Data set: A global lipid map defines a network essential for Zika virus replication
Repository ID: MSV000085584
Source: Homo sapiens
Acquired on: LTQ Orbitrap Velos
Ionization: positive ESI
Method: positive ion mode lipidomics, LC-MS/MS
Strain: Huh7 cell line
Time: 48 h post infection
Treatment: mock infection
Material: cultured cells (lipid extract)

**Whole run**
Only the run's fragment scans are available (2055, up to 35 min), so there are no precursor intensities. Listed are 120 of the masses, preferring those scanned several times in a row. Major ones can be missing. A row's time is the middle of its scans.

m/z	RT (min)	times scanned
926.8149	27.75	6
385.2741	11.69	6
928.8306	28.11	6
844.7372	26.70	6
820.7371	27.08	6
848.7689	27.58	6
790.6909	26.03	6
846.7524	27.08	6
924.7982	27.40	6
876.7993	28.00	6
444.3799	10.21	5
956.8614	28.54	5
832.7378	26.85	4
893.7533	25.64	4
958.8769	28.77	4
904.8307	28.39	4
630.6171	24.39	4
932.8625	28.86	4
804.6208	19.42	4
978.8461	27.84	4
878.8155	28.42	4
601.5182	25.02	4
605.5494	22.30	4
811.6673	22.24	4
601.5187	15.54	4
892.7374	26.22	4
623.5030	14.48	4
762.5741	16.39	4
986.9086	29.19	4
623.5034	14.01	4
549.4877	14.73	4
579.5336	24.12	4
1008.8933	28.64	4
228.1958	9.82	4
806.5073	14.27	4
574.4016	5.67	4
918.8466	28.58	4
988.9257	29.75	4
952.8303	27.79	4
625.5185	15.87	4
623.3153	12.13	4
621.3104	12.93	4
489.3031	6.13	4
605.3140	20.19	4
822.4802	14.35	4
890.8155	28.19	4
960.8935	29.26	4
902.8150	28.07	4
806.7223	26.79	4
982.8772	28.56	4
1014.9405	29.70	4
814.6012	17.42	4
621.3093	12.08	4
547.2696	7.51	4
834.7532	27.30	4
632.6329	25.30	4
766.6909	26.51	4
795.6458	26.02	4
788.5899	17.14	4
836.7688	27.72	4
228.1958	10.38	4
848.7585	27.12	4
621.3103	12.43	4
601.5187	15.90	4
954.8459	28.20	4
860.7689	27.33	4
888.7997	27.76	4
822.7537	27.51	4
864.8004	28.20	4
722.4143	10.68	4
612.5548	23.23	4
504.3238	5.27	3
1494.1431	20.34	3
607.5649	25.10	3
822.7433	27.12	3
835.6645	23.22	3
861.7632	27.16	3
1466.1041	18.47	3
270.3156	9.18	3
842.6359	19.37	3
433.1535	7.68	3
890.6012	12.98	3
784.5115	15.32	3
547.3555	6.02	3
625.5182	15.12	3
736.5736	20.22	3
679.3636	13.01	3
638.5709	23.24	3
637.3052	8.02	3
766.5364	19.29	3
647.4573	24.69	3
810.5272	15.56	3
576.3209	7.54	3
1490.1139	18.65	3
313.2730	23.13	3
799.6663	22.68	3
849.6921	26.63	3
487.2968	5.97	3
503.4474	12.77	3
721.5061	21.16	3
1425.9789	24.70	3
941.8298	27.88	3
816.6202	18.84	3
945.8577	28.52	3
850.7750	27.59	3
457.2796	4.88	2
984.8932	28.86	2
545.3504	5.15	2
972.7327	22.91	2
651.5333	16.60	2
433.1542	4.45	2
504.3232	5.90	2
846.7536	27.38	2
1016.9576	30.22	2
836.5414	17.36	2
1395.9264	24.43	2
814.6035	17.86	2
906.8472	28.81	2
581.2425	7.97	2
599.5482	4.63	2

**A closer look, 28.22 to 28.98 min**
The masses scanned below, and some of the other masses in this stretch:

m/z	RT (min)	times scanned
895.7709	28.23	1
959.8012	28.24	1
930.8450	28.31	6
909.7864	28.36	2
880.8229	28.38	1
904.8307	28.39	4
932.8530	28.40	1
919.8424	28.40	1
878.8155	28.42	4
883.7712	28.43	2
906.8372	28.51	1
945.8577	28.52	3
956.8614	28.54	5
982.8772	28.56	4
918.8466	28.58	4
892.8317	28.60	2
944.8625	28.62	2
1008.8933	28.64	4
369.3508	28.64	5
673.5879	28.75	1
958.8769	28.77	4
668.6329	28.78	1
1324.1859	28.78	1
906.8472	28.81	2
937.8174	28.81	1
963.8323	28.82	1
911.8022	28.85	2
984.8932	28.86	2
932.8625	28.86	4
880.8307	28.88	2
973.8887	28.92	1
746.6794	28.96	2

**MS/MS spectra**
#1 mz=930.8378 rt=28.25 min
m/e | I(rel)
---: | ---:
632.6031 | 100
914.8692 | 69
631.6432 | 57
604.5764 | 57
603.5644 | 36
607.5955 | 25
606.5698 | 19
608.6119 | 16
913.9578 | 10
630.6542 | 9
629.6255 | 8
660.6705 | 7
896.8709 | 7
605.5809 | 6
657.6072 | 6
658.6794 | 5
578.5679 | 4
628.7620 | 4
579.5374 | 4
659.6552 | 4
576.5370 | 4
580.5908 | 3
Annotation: Tentative composition C59H110NO6+. The selected precursor is its M+2 isotope peak.

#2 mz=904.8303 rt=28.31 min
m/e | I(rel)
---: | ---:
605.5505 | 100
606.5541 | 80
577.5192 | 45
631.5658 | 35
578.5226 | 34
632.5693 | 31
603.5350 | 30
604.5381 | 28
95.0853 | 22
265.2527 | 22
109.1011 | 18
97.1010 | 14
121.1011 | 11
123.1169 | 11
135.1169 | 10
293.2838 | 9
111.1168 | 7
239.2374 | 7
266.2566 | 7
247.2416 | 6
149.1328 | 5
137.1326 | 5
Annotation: triacylglycerol; TG 54:2; C57H106O6; [M+NH4]+.
Fragment ions: 631.5658 C41H75O4+ | 605.5505 C39H73O4+ | 603.5350 C39H71O4+ | 577.5192 C37H69O4+ | 293.2838 C20H37O+ | 265.2527 C18H33O+ | 247.2416 C18H31+ | 239.2374 C16H31O+ | 149.1328 C11H17+ | 137.1326 C10H17+ | 135.1169 C10H15+ | 123.1169 C9H15+ | 121.1011 C9H13+ | 111.1168 C8H15+ | 109.1011 C8H13+ | 97.1010 C7H13+ | 95.0853 C7H11+

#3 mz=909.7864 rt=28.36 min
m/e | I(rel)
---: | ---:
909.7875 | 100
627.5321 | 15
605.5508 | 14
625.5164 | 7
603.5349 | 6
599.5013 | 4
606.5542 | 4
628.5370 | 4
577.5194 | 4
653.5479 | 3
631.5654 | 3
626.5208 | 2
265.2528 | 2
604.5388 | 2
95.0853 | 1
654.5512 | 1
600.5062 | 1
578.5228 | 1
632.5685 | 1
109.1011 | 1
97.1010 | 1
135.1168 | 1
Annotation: Elutes with scan 2, and together they fit one molecule, C57H106O6, as [M+NH4]+ there and [M+Na]+ here. The ion is then C57H106NaO6+.
Fragment ions: 909.7875 precursor | 653.5479 C41H74NaO4+ | 625.5164 C39H70NaO4+ | 605.5508 C39H73O4+ | 577.5194 C37H69O4+ | 265.2528 C18H33O+ | 135.1168 C10H15+ | 109.1011 C8H13+ | 97.1010 C7H13+ | 95.0853 C7H11+

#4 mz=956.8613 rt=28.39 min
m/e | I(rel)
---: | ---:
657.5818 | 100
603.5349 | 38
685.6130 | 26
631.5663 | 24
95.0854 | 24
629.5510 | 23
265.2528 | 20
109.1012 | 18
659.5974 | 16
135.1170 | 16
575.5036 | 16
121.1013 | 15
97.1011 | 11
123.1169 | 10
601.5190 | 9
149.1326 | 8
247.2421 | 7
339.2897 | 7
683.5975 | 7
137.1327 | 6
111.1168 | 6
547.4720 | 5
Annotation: Level 3: TG 58:4 | C61H110O6 | [M+NH4]+.
Fragment ions: 685.6130 C45H81O4+ | 683.5975 C45H79O4+ | 659.5974 C43H79O4+ | 657.5818 C43H77O4+ | 631.5663 C41H75O4+ | 629.5510 C41H73O4+ | 603.5349 C39H71O4+ | 601.5190 C39H69O4+ | 575.5036 C37H67O4+ | 547.4720 C35H63O4+ | 339.2897 C21H39O3+ | 265.2528 C18H33O+ | 247.2421 C18H31+ | 149.1326 C11H17+ | 137.1327 C10H17+ | 135.1170 C10H15+ | 123.1169 C9H15+ | 121.1013 C9H13+ | 111.1168 C8H15+ | 109.1012 C8H13+ | 97.1011 C7H13+ | 95.0854 C7H11+

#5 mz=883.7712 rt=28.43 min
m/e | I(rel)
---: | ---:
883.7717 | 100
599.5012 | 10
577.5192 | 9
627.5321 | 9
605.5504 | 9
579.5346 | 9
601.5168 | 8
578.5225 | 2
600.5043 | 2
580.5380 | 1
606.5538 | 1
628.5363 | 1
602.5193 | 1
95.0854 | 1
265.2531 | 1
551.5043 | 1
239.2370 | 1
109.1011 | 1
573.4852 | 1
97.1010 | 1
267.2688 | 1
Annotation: Likely formula C55H104O6 ([M+Na]+, ion C55H104NaO6+). Class: Glycerolipids.
Fragment ions: 883.7717 precursor | 627.5321 C39H72NaO4+ | 599.5012 C37H68NaO4+ | 551.5043 C35H67O4+ | 267.2688 C18H35O+ | 265.2531 C18H33O+ | 239.2370 C16H31O+ | 109.1011 C8H13+ | 97.1010 C7H13+ | 95.0854 C7H11+

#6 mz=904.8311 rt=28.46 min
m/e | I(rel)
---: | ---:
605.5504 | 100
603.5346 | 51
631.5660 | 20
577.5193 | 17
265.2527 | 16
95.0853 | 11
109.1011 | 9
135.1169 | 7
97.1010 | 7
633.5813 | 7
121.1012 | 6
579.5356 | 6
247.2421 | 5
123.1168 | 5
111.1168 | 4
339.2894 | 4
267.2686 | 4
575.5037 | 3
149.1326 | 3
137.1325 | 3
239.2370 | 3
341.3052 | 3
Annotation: Level 3: TG 54:2 | C57H106O6 | [M+NH4]+.
Fragment ions: 633.5813 C41H77O4+ | 631.5660 C41H75O4+ | 605.5504 C39H73O4+ | 603.5346 C39H71O4+ | 579.5356 C37H71O4+ | 577.5193 C37H69O4+ | 265.2527 C18H33O+ | 247.2421 C18H31+ | 135.1169 C10H15+ | 123.1168 C9H15+ | 121.1012 C9H13+ | 109.1011 C8H13+ | 97.1010 C7H13+ | 95.0853 C7H11+

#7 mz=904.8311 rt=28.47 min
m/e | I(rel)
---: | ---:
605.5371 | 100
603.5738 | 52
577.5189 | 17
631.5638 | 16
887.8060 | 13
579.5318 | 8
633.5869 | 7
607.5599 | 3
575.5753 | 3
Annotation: Ion formula C57H110NO6+; adduct and structure open.
Fragment ions: 887.8060 C57H107O6+ loss of NH3 | 631.5638 C41H75O4+ | 605.5371 C38H71NO4+• | 603.5738 C40H75O3+ | 577.5189 C37H69O4+

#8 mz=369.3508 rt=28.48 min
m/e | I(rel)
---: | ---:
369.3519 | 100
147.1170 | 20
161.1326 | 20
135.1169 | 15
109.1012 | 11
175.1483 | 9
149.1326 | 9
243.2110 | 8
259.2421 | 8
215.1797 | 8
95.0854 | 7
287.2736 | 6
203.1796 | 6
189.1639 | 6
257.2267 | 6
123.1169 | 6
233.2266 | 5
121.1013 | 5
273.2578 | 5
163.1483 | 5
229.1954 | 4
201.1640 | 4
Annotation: Ion formula C27H45+; adduct and structure open.
Fragment ions: 369.3519 precursor | 287.2736 C21H35+ loss of C6H10 | 273.2578 C20H33+ loss of C7H12 | 259.2421 C19H31+ | 257.2267 C19H29+ | 243.2110 C18H27+ | 233.2266 C17H29+ | 229.1954 C17H25+ | 215.1797 C16H23+ | 203.1796 C15H23+ | 201.1640 C15H21+ | 189.1639 C14H21+ | 175.1483 C13H19+ | 163.1483 C12H19+ | 161.1326 C12H17+ | 149.1326 C11H17+ | 147.1170 C11H15+ | 135.1169 C10H15+ | 123.1169 C9H15+ | 121.1013 C9H13+ | 109.1012 C8H13+ | 95.0854 C7H11+

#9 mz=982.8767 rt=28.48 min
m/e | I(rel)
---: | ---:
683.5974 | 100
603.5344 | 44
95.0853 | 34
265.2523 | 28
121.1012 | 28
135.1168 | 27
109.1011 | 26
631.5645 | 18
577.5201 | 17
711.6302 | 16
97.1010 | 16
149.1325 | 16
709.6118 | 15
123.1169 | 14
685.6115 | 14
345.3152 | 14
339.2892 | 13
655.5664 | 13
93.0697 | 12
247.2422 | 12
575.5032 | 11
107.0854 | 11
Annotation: [M+NH4]+ of TG 60:5, C63H112O6 (rule-based lipid annotation).
Fragment ions: 711.6302 C47H83O4+ | 709.6118 C47H81O4+ | 685.6115 C45H81O4+ | 683.5974 C45H79O4+ | 655.5664 C43H75O4+ | 631.5645 C41H75O4+ | 603.5344 C39H71O4+ | 577.5201 C37H69O4+ | 575.5032 C37H67O4+ | 345.3152 C24H41O+ | 339.2892 C21H39O3+ | 265.2523 C18H33O+ | 247.2422 C18H31+ | 149.1325 C11H17+ | 135.1168 C10H15+ | 123.1169 C9H15+ | 121.1012 C9H13+ | 109.1011 C8H13+ | 107.0854 C8H11+ | 97.1010 C7H13+ | 95.0853 C7H11+ | 93.0697 C7H9+

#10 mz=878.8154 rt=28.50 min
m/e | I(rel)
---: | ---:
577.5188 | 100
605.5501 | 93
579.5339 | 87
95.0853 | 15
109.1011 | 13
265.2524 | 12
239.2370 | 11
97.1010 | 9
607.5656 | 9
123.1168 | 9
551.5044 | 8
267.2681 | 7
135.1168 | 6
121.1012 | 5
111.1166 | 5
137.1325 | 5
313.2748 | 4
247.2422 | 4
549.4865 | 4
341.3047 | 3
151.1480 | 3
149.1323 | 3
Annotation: Comes out with scan 5, and together they fit one molecule, C55H104O6, as [M+Na]+ there and [M+NH4]+ here. Level 3: TG 52:1 | C55H104O6 | [M+NH4]+.
Fragment ions: 607.5656 C39H75O4+ | 605.5501 C39H73O4+ | 579.5339 C37H71O4+ | 577.5188 C37H69O4+ | 551.5044 C35H67O4+ | 267.2681 C18H35O+ | 265.2524 C18H33O+ | 239.2370 C16H31O+ | 137.1325 C10H17+ | 135.1168 C10H15+ | 123.1168 C9H15+ | 121.1012 C9H13+ | 111.1166 C8H15+ | 109.1011 C8H13+ | 97.1010 C7H13+ | 95.0853 C7H11+

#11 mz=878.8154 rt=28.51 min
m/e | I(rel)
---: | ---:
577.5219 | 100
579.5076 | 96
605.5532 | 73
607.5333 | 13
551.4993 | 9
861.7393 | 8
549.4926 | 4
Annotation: Comes out with scan 5, and the two masses fit one molecule, C55H104O6, as [M+Na]+ there and [M+NH4]+ here. Level 3: TG 52:1 | C55H104O6 | [M+NH4]+.

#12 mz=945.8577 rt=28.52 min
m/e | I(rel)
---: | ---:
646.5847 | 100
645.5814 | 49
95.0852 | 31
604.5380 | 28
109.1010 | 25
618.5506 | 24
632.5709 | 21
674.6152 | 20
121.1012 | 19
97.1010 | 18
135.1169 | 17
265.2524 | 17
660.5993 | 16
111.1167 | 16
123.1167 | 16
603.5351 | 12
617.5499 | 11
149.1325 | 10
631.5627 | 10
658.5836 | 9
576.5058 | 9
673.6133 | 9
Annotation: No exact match. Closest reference: TG 55:3 ([M+NH4]+ 916.8328), shifted by +29.0265 (+CH3N). 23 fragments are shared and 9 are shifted. That gives C59H109NO6 ([M+NH4]+). The scaffold is a hypothesis.
Fragment ions: 645.5814 C42H77O4+ | 631.5627 C36H75N2O6+ | 617.5499 C40H73O4+ | 603.5351 C39H71O4+ | 265.2524 C18H33O+ | 149.1325 C11H17+ | 135.1169 C10H15+ | 123.1167 C9H15+ | 121.1012 C9H13+ | 111.1167 C8H15+ | 109.1010 C8H13+ | 97.1010 C7H13+ | 95.0852 C7H11+

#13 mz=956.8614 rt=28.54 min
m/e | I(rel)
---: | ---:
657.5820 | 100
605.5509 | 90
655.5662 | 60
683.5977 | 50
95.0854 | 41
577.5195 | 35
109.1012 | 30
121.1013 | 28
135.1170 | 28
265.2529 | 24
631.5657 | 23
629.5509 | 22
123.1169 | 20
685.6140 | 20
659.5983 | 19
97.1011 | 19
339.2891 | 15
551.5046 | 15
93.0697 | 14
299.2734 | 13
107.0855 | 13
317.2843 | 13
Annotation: Lipid: TG 58:4 (C61H110O6, [M+NH4]+).
Fragment ions: 685.6140 C45H81O4+ | 683.5977 C45H79O4+ | 659.5983 C43H79O4+ | 657.5820 C43H77O4+ | 655.5662 C43H75O4+ | 631.5657 C41H75O4+ | 629.5509 C41H73O4+ | 605.5509 C39H73O4+ | 577.5195 C37H69O4+ | 551.5046 C35H67O4+ | 339.2891 C21H39O3+ | 317.2843 C22H37O+ | 299.2734 C22H35+ | 265.2529 C18H33O+ | 135.1170 C10H15+ | 123.1169 C9H15+ | 121.1013 C9H13+ | 109.1012 C8H13+ | 107.0855 C8H11+ | 97.1011 C7H13+ | 95.0854 C7H11+ | 93.0697 C7H9+

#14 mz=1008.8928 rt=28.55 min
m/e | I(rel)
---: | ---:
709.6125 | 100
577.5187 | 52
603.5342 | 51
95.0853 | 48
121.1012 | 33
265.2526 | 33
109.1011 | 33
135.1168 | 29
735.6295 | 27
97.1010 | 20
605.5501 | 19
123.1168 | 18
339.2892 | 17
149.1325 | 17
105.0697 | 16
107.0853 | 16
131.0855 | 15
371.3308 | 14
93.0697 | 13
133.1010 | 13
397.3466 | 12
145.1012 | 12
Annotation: Level 3: TG 62:6 | C65H114O6 | [M+NH4]+.
Fragment ions: 735.6295 C49H83O4+ | 709.6125 C47H81O4+ | 605.5501 C39H73O4+ | 603.5342 C39H71O4+ | 577.5187 C37H69O4+ | 397.3466 C28H45O+ | 371.3308 C26H43O+ | 339.2892 C21H39O3+ | 265.2526 C18H33O+ | 149.1325 C11H17+ | 145.1012 C11H13+ | 135.1168 C10H15+ | 133.1010 C10H13+ | 131.0855 C10H11+ | 123.1168 C9H15+ | 121.1012 C9H13+ | 109.1011 C8H13+ | 107.0853 C8H11+ | 105.0697 C8H9+ | 97.1010 C7H13+ | 95.0853 C7H11+ | 93.0697 C7H9+

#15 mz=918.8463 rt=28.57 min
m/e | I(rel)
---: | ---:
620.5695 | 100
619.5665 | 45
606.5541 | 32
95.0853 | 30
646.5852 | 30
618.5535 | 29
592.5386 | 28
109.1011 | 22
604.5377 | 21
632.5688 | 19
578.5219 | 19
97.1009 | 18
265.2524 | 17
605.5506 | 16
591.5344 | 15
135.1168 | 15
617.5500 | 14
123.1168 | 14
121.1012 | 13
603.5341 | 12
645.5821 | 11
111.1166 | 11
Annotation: Lipid: TG 55:2 (C58H108O6, [M+NH4]+).
Fragment ions: 645.5821 C42H77O4+ | 619.5665 C40H75O4+ | 617.5500 C40H73O4+ | 605.5506 C39H73O4+ | 603.5341 C39H71O4+ | 591.5344 C38H71O4+ | 265.2524 C18H33O+ | 135.1168 C10H15+ | 123.1168 C9H15+ | 121.1012 C9H13+ | 111.1166 C8H15+ | 109.1011 C8H13+ | 97.1009 C7H13+ | 95.0853 C7H11+

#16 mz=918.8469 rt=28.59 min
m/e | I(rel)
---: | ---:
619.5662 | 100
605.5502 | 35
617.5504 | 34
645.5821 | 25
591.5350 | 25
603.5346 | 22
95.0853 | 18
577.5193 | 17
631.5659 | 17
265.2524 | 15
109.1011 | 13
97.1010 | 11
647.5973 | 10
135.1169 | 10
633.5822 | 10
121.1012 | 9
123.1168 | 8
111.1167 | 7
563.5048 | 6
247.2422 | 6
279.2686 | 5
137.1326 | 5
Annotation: [M+NH4]+ of TG 55:2, C58H108O6 (rule-based lipid annotation).
Fragment ions: 647.5973 C42H79O4+ | 645.5821 C42H77O4+ | 633.5822 C41H77O4+ | 631.5659 C41H75O4+ | 619.5662 C40H75O4+ | 617.5504 C40H73O4+ | 605.5502 C39H73O4+ | 603.5346 C39H71O4+ | 591.5350 C38H71O4+ | 577.5193 C37H69O4+ | 563.5048 C36H67O4+ | 279.2686 C19H35O+ | 265.2524 C18H33O+ | 247.2422 C18H31+ | 137.1326 C10H17+ | 135.1169 C10H15+ | 123.1168 C9H15+ | 121.1012 C9H13+ | 111.1167 C8H15+ | 109.1011 C8H13+ | 97.1010 C7H13+ | 95.0853 C7H11+

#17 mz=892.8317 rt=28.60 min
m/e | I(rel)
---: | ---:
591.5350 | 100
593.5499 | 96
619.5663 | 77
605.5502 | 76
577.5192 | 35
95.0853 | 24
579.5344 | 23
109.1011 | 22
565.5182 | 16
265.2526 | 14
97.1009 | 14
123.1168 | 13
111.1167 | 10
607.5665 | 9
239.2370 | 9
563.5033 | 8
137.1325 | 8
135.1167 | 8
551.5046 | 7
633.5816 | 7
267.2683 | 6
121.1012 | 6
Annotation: [M+NH4]+ of TG 53:1, C56H106O6 (rule-based lipid annotation).
Fragment ions: 633.5816 C41H77O4+ | 619.5663 C40H75O4+ | 607.5665 C39H75O4+ | 605.5502 C39H73O4+ | 593.5499 C38H73O4+ | 591.5350 C38H71O4+ | 579.5344 C37H71O4+ | 577.5192 C37H69O4+ | 565.5182 C36H69O4+ | 563.5033 C36H67O4+ | 551.5046 C35H67O4+ | 267.2683 C18H35O+ | 265.2526 C18H33O+ | 239.2370 C16H31O+ | 137.1325 C10H17+ | 135.1167 C10H15+ | 123.1168 C9H15+ | 121.1012 C9H13+ | 111.1167 C8H15+ | 109.1011 C8H13+ | 97.1009 C7H13+ | 95.0853 C7H11+

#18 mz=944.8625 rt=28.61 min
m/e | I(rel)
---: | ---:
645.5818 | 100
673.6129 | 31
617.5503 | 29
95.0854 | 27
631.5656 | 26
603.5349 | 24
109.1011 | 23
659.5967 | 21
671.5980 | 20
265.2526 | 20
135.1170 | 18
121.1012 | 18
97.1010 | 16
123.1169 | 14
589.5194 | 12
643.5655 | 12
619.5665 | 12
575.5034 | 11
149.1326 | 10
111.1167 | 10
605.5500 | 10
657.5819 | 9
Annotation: Lipid: TG 57:3 (C60H110O6, [M+NH4]+).
Fragment ions: 673.6129 C44H81O4+ | 671.5980 C44H79O4+ | 659.5967 C43H79O4+ | 657.5819 C43H77O4+ | 645.5818 C42H77O4+ | 643.5655 C42H75O4+ | 631.5656 C41H75O4+ | 619.5665 C40H75O4+ | 617.5503 C40H73O4+ | 605.5500 C39H73O4+ | 603.5349 C39H71O4+ | 589.5194 C38H69O4+ | 575.5034 C37H67O4+ | 265.2526 C18H33O+ | 149.1326 C11H17+ | 135.1170 C10H15+ | 123.1169 C9H15+ | 121.1012 C9H13+ | 111.1167 C8H15+ | 109.1011 C8H13+ | 97.1010 C7H13+ | 95.0854 C7H11+

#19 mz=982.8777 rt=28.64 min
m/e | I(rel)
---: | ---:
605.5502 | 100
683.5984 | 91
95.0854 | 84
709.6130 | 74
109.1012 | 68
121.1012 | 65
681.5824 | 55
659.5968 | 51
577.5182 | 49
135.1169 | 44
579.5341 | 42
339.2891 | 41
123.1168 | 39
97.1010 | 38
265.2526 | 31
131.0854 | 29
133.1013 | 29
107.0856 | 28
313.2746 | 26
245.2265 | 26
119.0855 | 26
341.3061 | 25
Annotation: [M+NH4]+ of TG 60:5, C63H112O6 (rule-based lipid annotation).
Fragment ions: 709.6130 C47H81O4+ | 683.5984 C45H79O4+ | 681.5824 C45H77O4+ | 659.5968 C43H79O4+ | 605.5502 C39H73O4+ | 579.5341 C37H71O4+ | 577.5182 C37H69O4+ | 341.3061 C21H41O3+ | 339.2891 C21H39O3+ | 313.2746 C19H37O3+ | 265.2526 C18H33O+ | 245.2265 C18H29+ | 135.1169 C10H15+ | 133.1013 C10H13+ | 131.0854 C10H11+ | 123.1168 C9H15+ | 121.1012 C9H13+ | 119.0855 C9H11+ | 109.1012 C8H13+ | 107.0856 C8H11+ | 97.1010 C7H13+ | 95.0854 C7H11+

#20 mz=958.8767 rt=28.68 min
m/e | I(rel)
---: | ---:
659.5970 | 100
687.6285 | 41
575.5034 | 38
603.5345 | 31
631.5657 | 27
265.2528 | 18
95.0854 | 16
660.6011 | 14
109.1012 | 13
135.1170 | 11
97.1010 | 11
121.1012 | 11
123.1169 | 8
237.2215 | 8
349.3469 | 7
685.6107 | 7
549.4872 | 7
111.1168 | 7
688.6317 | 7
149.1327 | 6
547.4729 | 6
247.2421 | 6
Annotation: Lipid: TG 58:3 (C61H112O6, [M+NH4]+).
Fragment ions: 687.6285 C45H83O4+ | 685.6107 C45H81O4+ | 659.5970 C43H79O4+ | 631.5657 C41H75O4+ | 603.5345 C39H71O4+ | 575.5034 C37H67O4+ | 549.4872 C35H65O4+ | 547.4729 C35H63O4+ | 349.3469 C24H45O+ | 265.2528 C18H33O+ | 247.2421 C18H31+ | 237.2215 C16H29O+ | 149.1327 C11H17+ | 135.1170 C10H15+ | 123.1169 C9H15+ | 121.1012 C9H13+ | 111.1168 C8H15+ | 109.1012 C8H13+ | 97.1010 C7H13+ | 95.0854 C7H11+

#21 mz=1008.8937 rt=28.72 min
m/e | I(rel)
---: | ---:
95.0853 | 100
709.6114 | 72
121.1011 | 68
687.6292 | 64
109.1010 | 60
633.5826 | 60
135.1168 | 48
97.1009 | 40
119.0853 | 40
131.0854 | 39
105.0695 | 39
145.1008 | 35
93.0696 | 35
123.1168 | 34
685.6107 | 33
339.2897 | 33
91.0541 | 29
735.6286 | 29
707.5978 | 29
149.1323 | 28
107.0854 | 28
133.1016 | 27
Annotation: Ion formula C65H118NO6+; adduct and structure open.
Fragment ions: 735.6286 C49H83O4+ | 709.6114 C47H81O4+ | 707.5978 C47H79O4+ | 687.6292 C45H83O4+ | 685.6107 C45H81O4+ | 633.5826 C41H77O4+ | 339.2897 C21H39O3+ | 149.1323 C11H17+ | 145.1008 C11H13+ | 135.1168 C10H15+ | 133.1016 C10H13+ | 131.0854 C10H11+ | 123.1168 C9H15+ | 121.1011 C9H13+ | 119.0853 C9H11+ | 109.1010 C8H13+ | 107.0854 C8H11+ | 105.0695 C8H9+ | 97.1009 C7H13+ | 95.0853 C7H11+ | 93.0696 C7H9+ | 91.0541 C7H7+

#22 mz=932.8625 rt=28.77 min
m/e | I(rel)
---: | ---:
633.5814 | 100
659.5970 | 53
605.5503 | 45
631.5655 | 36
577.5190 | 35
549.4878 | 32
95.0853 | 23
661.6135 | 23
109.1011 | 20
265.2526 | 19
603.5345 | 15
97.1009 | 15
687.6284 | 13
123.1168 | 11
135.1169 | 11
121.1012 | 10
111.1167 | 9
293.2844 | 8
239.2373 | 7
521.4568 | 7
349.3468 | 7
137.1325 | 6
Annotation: [M+NH4]+ of TG 56:2, C59H110O6 (rule-based lipid annotation).
Fragment ions: 687.6284 C45H83O4+ | 661.6135 C43H81O4+ | 659.5970 C43H79O4+ | 633.5814 C41H77O4+ | 631.5655 C41H75O4+ | 605.5503 C39H73O4+ | 603.5345 C39H71O4+ | 577.5190 C37H69O4+ | 549.4878 C35H65O4+ | 521.4568 C33H61O4+ | 349.3468 C24H45O+ | 293.2844 C20H37O+ | 265.2526 C18H33O+ | 239.2373 C16H31O+ | 137.1325 C10H17+ | 135.1169 C10H15+ | 123.1168 C9H15+ | 121.1012 C9H13+ | 111.1167 C8H15+ | 109.1011 C8H13+ | 97.1009 C7H13+ | 95.0853 C7H11+

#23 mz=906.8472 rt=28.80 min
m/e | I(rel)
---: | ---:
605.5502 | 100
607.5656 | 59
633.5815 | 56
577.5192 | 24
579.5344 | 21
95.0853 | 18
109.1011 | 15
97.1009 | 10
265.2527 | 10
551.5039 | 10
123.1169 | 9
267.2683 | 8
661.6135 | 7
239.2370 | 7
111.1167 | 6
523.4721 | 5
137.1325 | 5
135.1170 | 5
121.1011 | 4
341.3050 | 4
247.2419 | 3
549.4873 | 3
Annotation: Level 3: TG 54:1 | C57H108O6 | [M+NH4]+.
Fragment ions: 661.6135 C43H81O4+ | 633.5815 C41H77O4+ | 607.5656 C39H75O4+ | 605.5502 C39H73O4+ | 579.5344 C37H71O4+ | 577.5192 C37H69O4+ | 551.5039 C35H67O4+ | 523.4721 C33H63O4+ | 267.2683 C18H35O+ | 265.2527 C18H33O+ | 239.2370 C16H31O+ | 137.1325 C10H17+ | 135.1170 C10H15+ | 123.1169 C9H15+ | 121.1011 C9H13+ | 111.1167 C8H15+ | 109.1011 C8H13+ | 97.1009 C7H13+ | 95.0853 C7H11+

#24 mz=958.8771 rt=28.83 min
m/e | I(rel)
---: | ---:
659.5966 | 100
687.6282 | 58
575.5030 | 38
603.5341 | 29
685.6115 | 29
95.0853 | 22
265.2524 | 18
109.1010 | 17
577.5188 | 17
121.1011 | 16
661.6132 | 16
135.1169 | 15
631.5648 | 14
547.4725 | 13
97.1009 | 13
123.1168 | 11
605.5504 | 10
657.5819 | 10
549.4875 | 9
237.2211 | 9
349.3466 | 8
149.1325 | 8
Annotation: Lipid: TG 58:3 (C61H112O6, [M+NH4]+).
Fragment ions: 687.6282 C45H83O4+ | 685.6115 C45H81O4+ | 661.6132 C43H81O4+ | 659.5966 C43H79O4+ | 657.5819 C43H77O4+ | 631.5648 C41H75O4+ | 605.5504 C39H73O4+ | 603.5341 C39H71O4+ | 577.5188 C37H69O4+ | 575.5030 C37H67O4+ | 549.4875 C35H65O4+ | 547.4725 C35H63O4+ | 349.3466 C24H45O+ | 265.2524 C18H33O+ | 237.2211 C16H29O+ | 149.1325 C11H17+ | 135.1169 C10H15+ | 123.1168 C9H15+ | 121.1011 C9H13+ | 109.1010 C8H13+ | 97.1009 C7H13+ | 95.0853 C7H11+

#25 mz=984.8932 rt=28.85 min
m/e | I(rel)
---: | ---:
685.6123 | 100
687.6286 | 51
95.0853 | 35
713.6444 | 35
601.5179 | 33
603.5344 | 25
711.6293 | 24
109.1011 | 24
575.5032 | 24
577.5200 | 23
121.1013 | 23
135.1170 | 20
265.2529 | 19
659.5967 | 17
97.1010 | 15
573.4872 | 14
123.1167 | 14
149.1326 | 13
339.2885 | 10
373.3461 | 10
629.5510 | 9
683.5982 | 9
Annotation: triacylglycerol; TG 60:4; C63H114O6; [M+NH4]+.
Fragment ions: 713.6444 C47H85O4+ | 711.6293 C47H83O4+ | 687.6286 C45H83O4+ | 685.6123 C45H81O4+ | 683.5982 C45H79O4+ | 659.5967 C43H79O4+ | 629.5510 C41H73O4+ | 603.5344 C39H71O4+ | 601.5179 C39H69O4+ | 577.5200 C37H69O4+ | 575.5032 C37H67O4+ | 573.4872 C37H65O4+ | 373.3461 C26H45O+ | 339.2885 C21H39O3+ | 265.2529 C18H33O+ | 149.1326 C11H17+ | 135.1170 C10H15+ | 123.1167 C9H15+ | 121.1013 C9H13+ | 109.1011 C8H13+ | 97.1010 C7H13+ | 95.0853 C7H11+

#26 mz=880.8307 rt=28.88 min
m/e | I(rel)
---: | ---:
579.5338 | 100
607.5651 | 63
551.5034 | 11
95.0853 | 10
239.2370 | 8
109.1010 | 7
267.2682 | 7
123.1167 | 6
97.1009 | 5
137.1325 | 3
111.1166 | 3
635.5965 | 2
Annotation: Lipid: TG 52:0 (C55H106O6, [M+NH4]+).
Fragment ions: 607.5651 C39H75O4+ | 579.5338 C37H71O4+ | 551.5034 C35H67O4+ | 267.2682 C18H35O+ | 239.2370 C16H31O+ | 123.1167 C9H15+ | 109.1010 C8H13+ | 97.1009 C7H13+ | 95.0853 C7H11+

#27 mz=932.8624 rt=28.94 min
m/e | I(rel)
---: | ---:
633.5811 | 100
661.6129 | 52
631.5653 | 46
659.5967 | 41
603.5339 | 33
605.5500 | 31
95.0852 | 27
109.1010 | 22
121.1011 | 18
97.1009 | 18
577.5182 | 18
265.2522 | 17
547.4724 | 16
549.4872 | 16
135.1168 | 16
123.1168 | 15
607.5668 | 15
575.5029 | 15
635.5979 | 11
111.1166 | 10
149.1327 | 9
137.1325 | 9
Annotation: [M+NH4]+ of TG 56:2, C59H110O6 (rule-based lipid annotation).
Fragment ions: 661.6129 C43H81O4+ | 659.5967 C43H79O4+ | 635.5979 C41H79O4+ | 633.5811 C41H77O4+ | 631.5653 C41H75O4+ | 607.5668 C39H75O4+ | 605.5500 C39H73O4+ | 603.5339 C39H71O4+ | 577.5182 C37H69O4+ | 575.5029 C37H67O4+ | 549.4872 C35H65O4+ | 547.4724 C35H63O4+ | 265.2522 C18H33O+ | 149.1327 C11H17+ | 137.1325 C10H17+ | 135.1168 C10H15+ | 123.1168 C9H15+ | 121.1011 C9H13+ | 111.1166 C8H15+ | 109.1010 C8H13+ | 97.1009 C7H13+ | 95.0852 C7H11+

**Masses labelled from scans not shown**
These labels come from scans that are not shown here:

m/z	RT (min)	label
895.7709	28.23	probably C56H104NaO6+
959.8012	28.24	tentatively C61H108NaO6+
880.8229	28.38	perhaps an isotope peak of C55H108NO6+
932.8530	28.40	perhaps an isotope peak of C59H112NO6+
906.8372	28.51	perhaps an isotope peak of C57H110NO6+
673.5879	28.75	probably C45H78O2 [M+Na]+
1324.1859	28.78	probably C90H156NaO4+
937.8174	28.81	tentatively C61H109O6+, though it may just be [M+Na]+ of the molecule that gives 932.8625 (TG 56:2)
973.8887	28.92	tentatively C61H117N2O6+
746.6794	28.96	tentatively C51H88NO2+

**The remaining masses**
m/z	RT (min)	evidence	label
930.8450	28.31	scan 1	perhaps an isotope peak of C59H110NO6+
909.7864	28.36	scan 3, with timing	probably [M+Na]+ of the molecule that gives 904.8307 (TG 54:2)
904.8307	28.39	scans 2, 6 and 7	TG 54:2, C57H106O6 [M+NH4]+
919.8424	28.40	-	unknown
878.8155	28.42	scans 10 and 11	TG 52:1, C55H104O6 [M+NH4]+
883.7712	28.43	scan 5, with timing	probably [M+Na]+ of the molecule that gives 878.8155 (TG 52:1)
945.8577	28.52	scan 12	probably C59H109NO6 [M+NH4]+
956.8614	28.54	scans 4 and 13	TG 58:4, C61H110O6 [M+NH4]+
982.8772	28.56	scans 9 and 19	TG 60:5, C63H112O6 [M+NH4]+
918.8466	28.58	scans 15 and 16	TG 55:2, C58H108O6 [M+NH4]+
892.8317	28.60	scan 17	TG 53:1, C56H106O6 [M+NH4]+
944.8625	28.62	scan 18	TG 57:3, C60H110O6 [M+NH4]+
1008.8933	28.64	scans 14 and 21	TG 62:6, C65H114O6 [M+NH4]+
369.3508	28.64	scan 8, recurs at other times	C27H45+ (perhaps background, or a peak's tail)
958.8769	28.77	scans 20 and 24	TG 58:3, C61H112O6 [M+NH4]+
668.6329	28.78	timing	probably [M+NH4]+ of the molecule that gives 673.5879 (C45H78O2)
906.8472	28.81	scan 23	TG 54:1, C57H108O6 [M+NH4]+
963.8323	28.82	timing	probably [M+Na]+ of the molecule that gives 958.8769 (TG 58:3)
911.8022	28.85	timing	probably [M+Na]+ of the molecule that gives 906.8472 (TG 54:1)
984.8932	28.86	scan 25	TG 60:4, C63H114O6 [M+NH4]+
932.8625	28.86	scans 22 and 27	TG 56:2, C59H110O6 [M+NH4]+
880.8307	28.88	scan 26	TG 52:0, C55H106O6 [M+NH4]+

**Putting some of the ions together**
- At 28.39 min, 2 masses probably come from one molecule, TG 54:2 (C57H106O6): 904.8307 [M+NH4]+ and 909.7864 [M+Na]+.
- At 28.42 min, 2 masses probably come from one molecule, TG 52:1 (C55H104O6): 878.8155 [M+NH4]+ and 883.7712 [M+Na]+.
- At 28.75 min, 2 masses probably come from one molecule, C45H78O2: 673.5879 [M+Na]+ and 668.6329 [M+NH4]+.
- At 28.77 min, 2 masses probably come from one molecule, TG 58:3 (C61H112O6): 958.8769 [M+NH4]+ and 963.8323 [M+Na]+.
- At 28.81 min, 2 masses probably come from one molecule, TG 54:1 (C57H108O6): 906.8472 [M+NH4]+ and 911.8022 [M+Na]+.